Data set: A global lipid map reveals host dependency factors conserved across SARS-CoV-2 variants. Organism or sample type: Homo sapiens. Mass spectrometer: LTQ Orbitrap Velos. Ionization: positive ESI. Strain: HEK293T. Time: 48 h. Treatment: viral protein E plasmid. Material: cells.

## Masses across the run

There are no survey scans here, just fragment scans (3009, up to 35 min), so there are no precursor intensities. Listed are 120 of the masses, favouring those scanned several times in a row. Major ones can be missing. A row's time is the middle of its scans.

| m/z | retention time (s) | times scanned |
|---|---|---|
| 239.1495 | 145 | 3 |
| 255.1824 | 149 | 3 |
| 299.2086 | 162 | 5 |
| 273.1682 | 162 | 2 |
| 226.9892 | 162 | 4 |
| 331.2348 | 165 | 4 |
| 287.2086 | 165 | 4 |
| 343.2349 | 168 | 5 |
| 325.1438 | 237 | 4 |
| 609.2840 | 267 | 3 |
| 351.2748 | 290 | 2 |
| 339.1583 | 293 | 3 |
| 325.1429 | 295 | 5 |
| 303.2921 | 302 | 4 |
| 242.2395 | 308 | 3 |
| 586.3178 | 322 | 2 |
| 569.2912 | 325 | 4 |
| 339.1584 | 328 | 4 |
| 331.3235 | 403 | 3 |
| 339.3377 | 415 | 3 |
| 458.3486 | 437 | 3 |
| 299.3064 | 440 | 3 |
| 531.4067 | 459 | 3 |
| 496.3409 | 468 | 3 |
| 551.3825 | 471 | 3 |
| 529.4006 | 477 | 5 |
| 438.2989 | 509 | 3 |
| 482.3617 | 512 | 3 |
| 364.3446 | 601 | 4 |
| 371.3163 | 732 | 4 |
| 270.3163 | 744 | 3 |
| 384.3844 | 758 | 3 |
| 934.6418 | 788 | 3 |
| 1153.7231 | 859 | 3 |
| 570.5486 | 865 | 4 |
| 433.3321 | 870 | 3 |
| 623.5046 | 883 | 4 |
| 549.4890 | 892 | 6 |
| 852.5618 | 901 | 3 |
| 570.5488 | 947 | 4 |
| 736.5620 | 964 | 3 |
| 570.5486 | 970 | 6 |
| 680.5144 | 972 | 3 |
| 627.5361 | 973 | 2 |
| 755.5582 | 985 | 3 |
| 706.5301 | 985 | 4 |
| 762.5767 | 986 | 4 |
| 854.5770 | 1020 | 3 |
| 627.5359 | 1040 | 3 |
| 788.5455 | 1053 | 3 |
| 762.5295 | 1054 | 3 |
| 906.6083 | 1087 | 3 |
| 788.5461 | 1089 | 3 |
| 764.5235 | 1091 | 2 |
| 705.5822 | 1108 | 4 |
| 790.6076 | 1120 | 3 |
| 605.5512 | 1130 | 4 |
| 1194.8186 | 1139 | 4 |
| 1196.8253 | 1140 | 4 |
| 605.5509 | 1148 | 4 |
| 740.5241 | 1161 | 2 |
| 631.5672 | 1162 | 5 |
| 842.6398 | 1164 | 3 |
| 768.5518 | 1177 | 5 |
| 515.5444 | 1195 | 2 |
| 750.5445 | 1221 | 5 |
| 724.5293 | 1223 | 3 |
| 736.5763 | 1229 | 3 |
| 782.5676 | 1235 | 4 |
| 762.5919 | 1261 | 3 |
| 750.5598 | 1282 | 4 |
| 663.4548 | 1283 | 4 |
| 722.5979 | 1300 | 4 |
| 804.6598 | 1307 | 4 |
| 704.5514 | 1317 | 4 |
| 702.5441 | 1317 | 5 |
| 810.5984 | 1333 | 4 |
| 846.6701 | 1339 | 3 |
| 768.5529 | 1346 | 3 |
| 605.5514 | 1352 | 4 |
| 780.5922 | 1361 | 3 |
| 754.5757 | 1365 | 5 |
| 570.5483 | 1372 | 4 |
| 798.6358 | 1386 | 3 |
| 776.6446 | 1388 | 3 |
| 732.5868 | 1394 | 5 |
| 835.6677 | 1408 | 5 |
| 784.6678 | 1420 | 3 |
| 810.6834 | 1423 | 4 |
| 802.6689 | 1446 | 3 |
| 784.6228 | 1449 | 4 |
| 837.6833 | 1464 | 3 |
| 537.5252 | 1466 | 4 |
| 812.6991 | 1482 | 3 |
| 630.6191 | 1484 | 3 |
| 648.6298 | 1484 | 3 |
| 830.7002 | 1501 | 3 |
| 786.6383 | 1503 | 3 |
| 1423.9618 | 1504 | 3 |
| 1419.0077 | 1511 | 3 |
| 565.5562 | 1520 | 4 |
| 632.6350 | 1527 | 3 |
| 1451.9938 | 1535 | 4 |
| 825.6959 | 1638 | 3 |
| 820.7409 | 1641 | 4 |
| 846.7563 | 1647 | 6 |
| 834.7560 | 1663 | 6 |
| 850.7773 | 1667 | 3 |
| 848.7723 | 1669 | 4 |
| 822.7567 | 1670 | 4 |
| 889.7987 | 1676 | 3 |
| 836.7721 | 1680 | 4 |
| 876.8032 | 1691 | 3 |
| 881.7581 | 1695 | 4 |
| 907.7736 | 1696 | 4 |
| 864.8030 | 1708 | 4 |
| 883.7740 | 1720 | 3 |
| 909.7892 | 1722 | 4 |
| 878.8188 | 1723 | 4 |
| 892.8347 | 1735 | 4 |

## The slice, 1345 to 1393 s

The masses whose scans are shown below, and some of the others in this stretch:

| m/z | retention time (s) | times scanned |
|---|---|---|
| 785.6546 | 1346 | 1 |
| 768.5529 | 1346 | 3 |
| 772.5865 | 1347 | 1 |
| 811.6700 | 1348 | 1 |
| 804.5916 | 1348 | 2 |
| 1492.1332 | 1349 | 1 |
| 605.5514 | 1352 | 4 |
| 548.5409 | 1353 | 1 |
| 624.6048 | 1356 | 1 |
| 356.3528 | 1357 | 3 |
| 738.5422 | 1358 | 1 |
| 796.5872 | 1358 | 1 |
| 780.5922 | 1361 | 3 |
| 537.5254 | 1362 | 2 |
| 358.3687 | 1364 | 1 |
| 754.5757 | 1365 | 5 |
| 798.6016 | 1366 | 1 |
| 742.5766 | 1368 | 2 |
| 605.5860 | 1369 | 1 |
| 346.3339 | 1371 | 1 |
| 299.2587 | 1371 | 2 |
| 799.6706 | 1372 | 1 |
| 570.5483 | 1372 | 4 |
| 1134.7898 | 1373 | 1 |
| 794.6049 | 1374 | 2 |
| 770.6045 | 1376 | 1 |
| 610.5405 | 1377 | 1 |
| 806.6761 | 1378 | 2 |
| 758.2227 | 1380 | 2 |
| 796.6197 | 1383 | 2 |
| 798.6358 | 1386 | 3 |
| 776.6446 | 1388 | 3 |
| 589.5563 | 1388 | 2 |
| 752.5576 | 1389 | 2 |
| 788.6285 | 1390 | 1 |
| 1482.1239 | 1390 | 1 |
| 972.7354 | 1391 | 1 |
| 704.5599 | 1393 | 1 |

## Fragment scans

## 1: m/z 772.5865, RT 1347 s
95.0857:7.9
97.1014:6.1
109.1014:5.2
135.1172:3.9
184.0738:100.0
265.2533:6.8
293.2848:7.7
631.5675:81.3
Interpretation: Ion formula C43H83NO8P+; adduct and structure open. (p = 1.00).
Assigned peaks: 631.5675: C41H75O4+; 293.2848: C20H37O+; 265.2533: C18H33O+; 184.0738: C5H15NO4P+; 109.1014: C8H13+; 97.1014: C7H13+; 95.0857: C7H11+

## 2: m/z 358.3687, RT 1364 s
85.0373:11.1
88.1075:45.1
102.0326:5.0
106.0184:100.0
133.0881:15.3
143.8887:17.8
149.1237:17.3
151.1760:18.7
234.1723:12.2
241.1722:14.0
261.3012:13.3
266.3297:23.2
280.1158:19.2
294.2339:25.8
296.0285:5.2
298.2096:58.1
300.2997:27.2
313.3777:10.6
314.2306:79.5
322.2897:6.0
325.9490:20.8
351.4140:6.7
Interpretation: Tentative composition C22H48NO2+.

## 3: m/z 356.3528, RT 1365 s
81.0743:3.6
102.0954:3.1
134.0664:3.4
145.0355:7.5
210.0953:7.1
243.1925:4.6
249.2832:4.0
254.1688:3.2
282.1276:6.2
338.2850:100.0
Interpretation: Tentative composition C22H46NO2+. Much of the strong signal is not assigned to this ion.

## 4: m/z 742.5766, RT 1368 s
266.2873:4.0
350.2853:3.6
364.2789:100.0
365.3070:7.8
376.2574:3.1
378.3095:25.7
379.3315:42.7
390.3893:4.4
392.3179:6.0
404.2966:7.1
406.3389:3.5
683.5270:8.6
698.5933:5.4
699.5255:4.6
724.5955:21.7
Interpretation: Tentative composition C42H81NO7P+. This scan alone may not settle the call.

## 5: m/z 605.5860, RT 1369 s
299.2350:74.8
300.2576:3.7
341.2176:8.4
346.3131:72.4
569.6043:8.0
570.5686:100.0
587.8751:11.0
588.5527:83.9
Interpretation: Likely inorganic or metal-containing ion. This scan alone may not settle the call. (p = 0.78)

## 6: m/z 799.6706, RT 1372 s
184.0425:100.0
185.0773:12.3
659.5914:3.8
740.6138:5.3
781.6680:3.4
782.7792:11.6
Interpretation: Tentative composition C46H92N2O6P+. This scan alone may not settle the call.

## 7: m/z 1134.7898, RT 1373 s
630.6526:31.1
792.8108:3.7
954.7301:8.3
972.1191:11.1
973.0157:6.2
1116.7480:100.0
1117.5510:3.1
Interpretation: Tentative composition C60H112NO18+. This scan alone may not settle the call.

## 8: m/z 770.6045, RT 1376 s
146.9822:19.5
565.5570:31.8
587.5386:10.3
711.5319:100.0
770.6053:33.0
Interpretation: C42H86NNaO7P+; most likely C42H86NO7P as [M+Na]+. No structure assigned. (p = 0.87).
Assigned peaks: 770.6053: C42H86NNaO7P+ precursor; 711.5319: C39H77NaO7P+ (loss of C3H9N); 587.5386: C37H72NaO3+; 565.5570: C37H73O3+; 146.9822: C2H5NaO4P+

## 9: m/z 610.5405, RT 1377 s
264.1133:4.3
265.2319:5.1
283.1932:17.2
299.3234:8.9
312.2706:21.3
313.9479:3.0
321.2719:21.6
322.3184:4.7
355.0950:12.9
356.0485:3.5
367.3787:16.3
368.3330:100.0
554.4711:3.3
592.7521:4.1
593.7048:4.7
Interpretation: Ion formula C37H72NO5+; adduct and structure open. This scan alone may not settle the call.

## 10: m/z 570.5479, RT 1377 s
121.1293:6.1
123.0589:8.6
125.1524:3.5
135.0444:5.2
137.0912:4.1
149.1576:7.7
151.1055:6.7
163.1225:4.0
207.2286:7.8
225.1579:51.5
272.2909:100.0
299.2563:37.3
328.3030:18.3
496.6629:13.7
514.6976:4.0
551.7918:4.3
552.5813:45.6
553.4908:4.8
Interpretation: Tentative composition C35H72NO4+. This scan alone may not settle the call. Much of the strong signal is not assigned to this ion.

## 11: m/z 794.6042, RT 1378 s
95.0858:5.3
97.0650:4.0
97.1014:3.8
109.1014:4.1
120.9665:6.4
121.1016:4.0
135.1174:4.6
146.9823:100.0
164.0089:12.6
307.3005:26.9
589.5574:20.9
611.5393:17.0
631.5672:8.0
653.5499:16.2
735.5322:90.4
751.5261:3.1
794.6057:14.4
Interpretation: Tentatively the lipid PC O-36:2 (C44H86NO7P, [M+Na]+). (p = 0.64).
Assigned peaks: 794.6057: C44H86NNaO7P+ precursor; 735.5322: C41H77NaO7P+ (loss of C3H9N); 631.5672: C41H75O4+; 589.5574: C39H73O3+; 307.3005: C21H39O+; 164.0089: C2H8NNaO4P+; 146.9823: C2H5NaO4P+; 135.1174: C10H15+; 121.1016: C9H13+; 109.1014: C8H13+; 97.0650: C6H9O+; 95.0858: C7H11+

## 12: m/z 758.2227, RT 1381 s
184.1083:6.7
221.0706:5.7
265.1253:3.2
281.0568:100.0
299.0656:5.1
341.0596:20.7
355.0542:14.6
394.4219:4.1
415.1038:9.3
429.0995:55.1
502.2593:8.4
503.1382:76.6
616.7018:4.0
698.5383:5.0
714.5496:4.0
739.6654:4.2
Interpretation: Likely siloxane background ion. This scan alone may not settle the call. (p = 0.93)

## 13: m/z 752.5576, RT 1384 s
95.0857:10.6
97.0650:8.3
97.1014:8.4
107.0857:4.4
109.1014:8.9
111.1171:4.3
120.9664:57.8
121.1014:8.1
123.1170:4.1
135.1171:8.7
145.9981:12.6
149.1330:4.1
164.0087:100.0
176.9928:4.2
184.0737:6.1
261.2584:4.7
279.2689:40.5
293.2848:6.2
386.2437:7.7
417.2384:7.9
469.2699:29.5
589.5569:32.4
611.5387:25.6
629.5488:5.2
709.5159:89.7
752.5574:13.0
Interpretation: Tentative composition C41H80NNaO7P+. (p = 0.87). Likely class: Glycerophospholipids. This scan alone may not settle the call.
Assigned peaks: 752.5574: C41H80NNaO7P+ precursor; 709.5159: C39H75NaO7P+ (loss of C2H5N); 629.5488: C39H74NaO4+; 611.5387: C39H72NaO3+; 589.5569: C39H73O3+; 469.2699: C23H43NaO6P+; 417.2384: C19H39NaO6P+; 386.2437: C18H38NNaO4P+; 293.2848: C20H37O+; 279.2689: C19H35O+; 261.2584: C19H33+; 176.9928: C3H7NaO5P+; 164.0087: C2H8NNaO4P+; 149.1330: C11H17+; 145.9981: C2H6NNaO3P+; 135.1171: C10H15+; 123.1170: C9H15+; 121.1014: C9H13+; 111.1171: C8H15+; 109.1014: C8H13+; 107.0857: C8H11+; 97.1014: C7H13+; 97.0650: C6H9O+; 95.0857: C7H11+

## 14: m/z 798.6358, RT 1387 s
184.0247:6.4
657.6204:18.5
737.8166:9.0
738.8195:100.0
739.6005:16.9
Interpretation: Tentative composition C46H89NO7P+. This scan alone may not settle the call. Much of the strong signal is not assigned to this ion.

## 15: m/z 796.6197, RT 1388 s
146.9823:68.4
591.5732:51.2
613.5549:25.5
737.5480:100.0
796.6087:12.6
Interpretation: Tentative composition C44H88NNaO7P+. (p = 0.80). Likely class: Glycerophospholipids.
Assigned peaks: 737.5480: C41H79NaO7P+ (loss of C3H9N); 591.5732: C39H75O3+; 146.9823: C2H5NaO4P+

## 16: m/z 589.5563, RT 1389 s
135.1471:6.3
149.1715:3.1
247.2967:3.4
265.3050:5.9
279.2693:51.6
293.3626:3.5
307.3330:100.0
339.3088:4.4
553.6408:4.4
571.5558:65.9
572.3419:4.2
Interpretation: Tentative composition C39H73O3+. This scan alone may not settle the call.

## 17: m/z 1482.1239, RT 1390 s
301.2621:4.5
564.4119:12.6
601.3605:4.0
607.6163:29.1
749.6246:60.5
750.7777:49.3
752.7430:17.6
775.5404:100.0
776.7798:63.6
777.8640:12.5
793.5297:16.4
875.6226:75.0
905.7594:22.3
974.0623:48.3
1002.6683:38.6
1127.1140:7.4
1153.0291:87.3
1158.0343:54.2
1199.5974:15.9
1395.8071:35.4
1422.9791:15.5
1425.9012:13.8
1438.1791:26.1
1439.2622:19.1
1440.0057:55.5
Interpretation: Ion formula C82H160N2NaO14P2+; adduct and structure open. This ion alone may not settle the call. Much of the strong signal is not assigned to this ion.

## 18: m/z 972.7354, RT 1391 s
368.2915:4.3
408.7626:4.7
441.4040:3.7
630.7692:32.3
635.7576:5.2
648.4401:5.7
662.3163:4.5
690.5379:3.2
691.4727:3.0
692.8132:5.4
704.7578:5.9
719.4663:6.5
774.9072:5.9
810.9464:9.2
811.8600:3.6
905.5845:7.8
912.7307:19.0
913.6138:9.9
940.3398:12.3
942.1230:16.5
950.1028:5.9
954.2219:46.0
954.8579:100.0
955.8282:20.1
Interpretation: Tentative composition C54H102NO13+. This scan alone may not settle the call.

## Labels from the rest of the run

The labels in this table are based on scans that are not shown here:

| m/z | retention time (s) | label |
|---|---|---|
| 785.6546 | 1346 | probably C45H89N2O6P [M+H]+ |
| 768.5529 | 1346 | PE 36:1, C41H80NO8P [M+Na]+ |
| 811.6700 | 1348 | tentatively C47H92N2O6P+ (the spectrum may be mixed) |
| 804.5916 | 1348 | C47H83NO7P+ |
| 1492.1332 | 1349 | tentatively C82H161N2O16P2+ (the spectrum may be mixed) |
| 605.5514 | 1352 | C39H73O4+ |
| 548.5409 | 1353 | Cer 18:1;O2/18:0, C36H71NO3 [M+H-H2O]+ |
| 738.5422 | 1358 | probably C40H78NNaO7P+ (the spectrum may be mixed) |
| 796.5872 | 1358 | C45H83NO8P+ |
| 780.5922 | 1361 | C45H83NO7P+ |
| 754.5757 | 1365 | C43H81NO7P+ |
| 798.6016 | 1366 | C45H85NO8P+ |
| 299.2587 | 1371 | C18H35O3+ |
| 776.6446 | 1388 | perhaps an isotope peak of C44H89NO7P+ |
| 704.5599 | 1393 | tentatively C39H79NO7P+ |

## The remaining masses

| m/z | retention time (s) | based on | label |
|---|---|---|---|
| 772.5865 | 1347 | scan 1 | C43H83NO8P+ |
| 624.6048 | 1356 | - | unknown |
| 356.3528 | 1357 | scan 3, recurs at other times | tentatively C22H46NO2+ (the spectrum may be mixed) (perhaps background, or a peak's tail) |
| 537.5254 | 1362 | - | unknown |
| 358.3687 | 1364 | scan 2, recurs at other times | tentatively C22H48NO2+ (perhaps background, or a peak's tail) |
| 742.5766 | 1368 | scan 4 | tentatively C42H81NO7P+ |
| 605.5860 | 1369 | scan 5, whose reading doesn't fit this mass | unknown |
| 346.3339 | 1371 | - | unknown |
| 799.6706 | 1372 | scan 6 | tentatively C46H92N2O6P+ |
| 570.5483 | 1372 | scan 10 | tentatively C35H72NO4+ (the spectrum may be mixed) |
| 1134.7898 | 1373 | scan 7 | tentatively C60H112NO18+ |
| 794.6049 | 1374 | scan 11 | tentatively PC O-36:2, C44H86NO7P [M+Na]+ |
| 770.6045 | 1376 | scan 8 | probably C42H86NO7P [M+Na]+ |
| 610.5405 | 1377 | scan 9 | probably C37H72NO5+ |
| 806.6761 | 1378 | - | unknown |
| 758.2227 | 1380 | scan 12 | probably a siloxane background ion |
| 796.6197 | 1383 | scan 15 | tentatively C44H88NNaO7P+ |
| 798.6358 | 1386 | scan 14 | tentatively C46H89NO7P+ (the spectrum may be mixed) |
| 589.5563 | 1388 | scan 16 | tentatively C39H73O3+ |
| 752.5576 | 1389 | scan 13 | tentatively C41H80NNaO7P+ |
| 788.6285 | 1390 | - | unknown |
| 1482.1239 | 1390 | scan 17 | probably C82H160N2NaO14P2+ (the spectrum may be mixed) |
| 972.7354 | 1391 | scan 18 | tentatively C54H102NO13+ |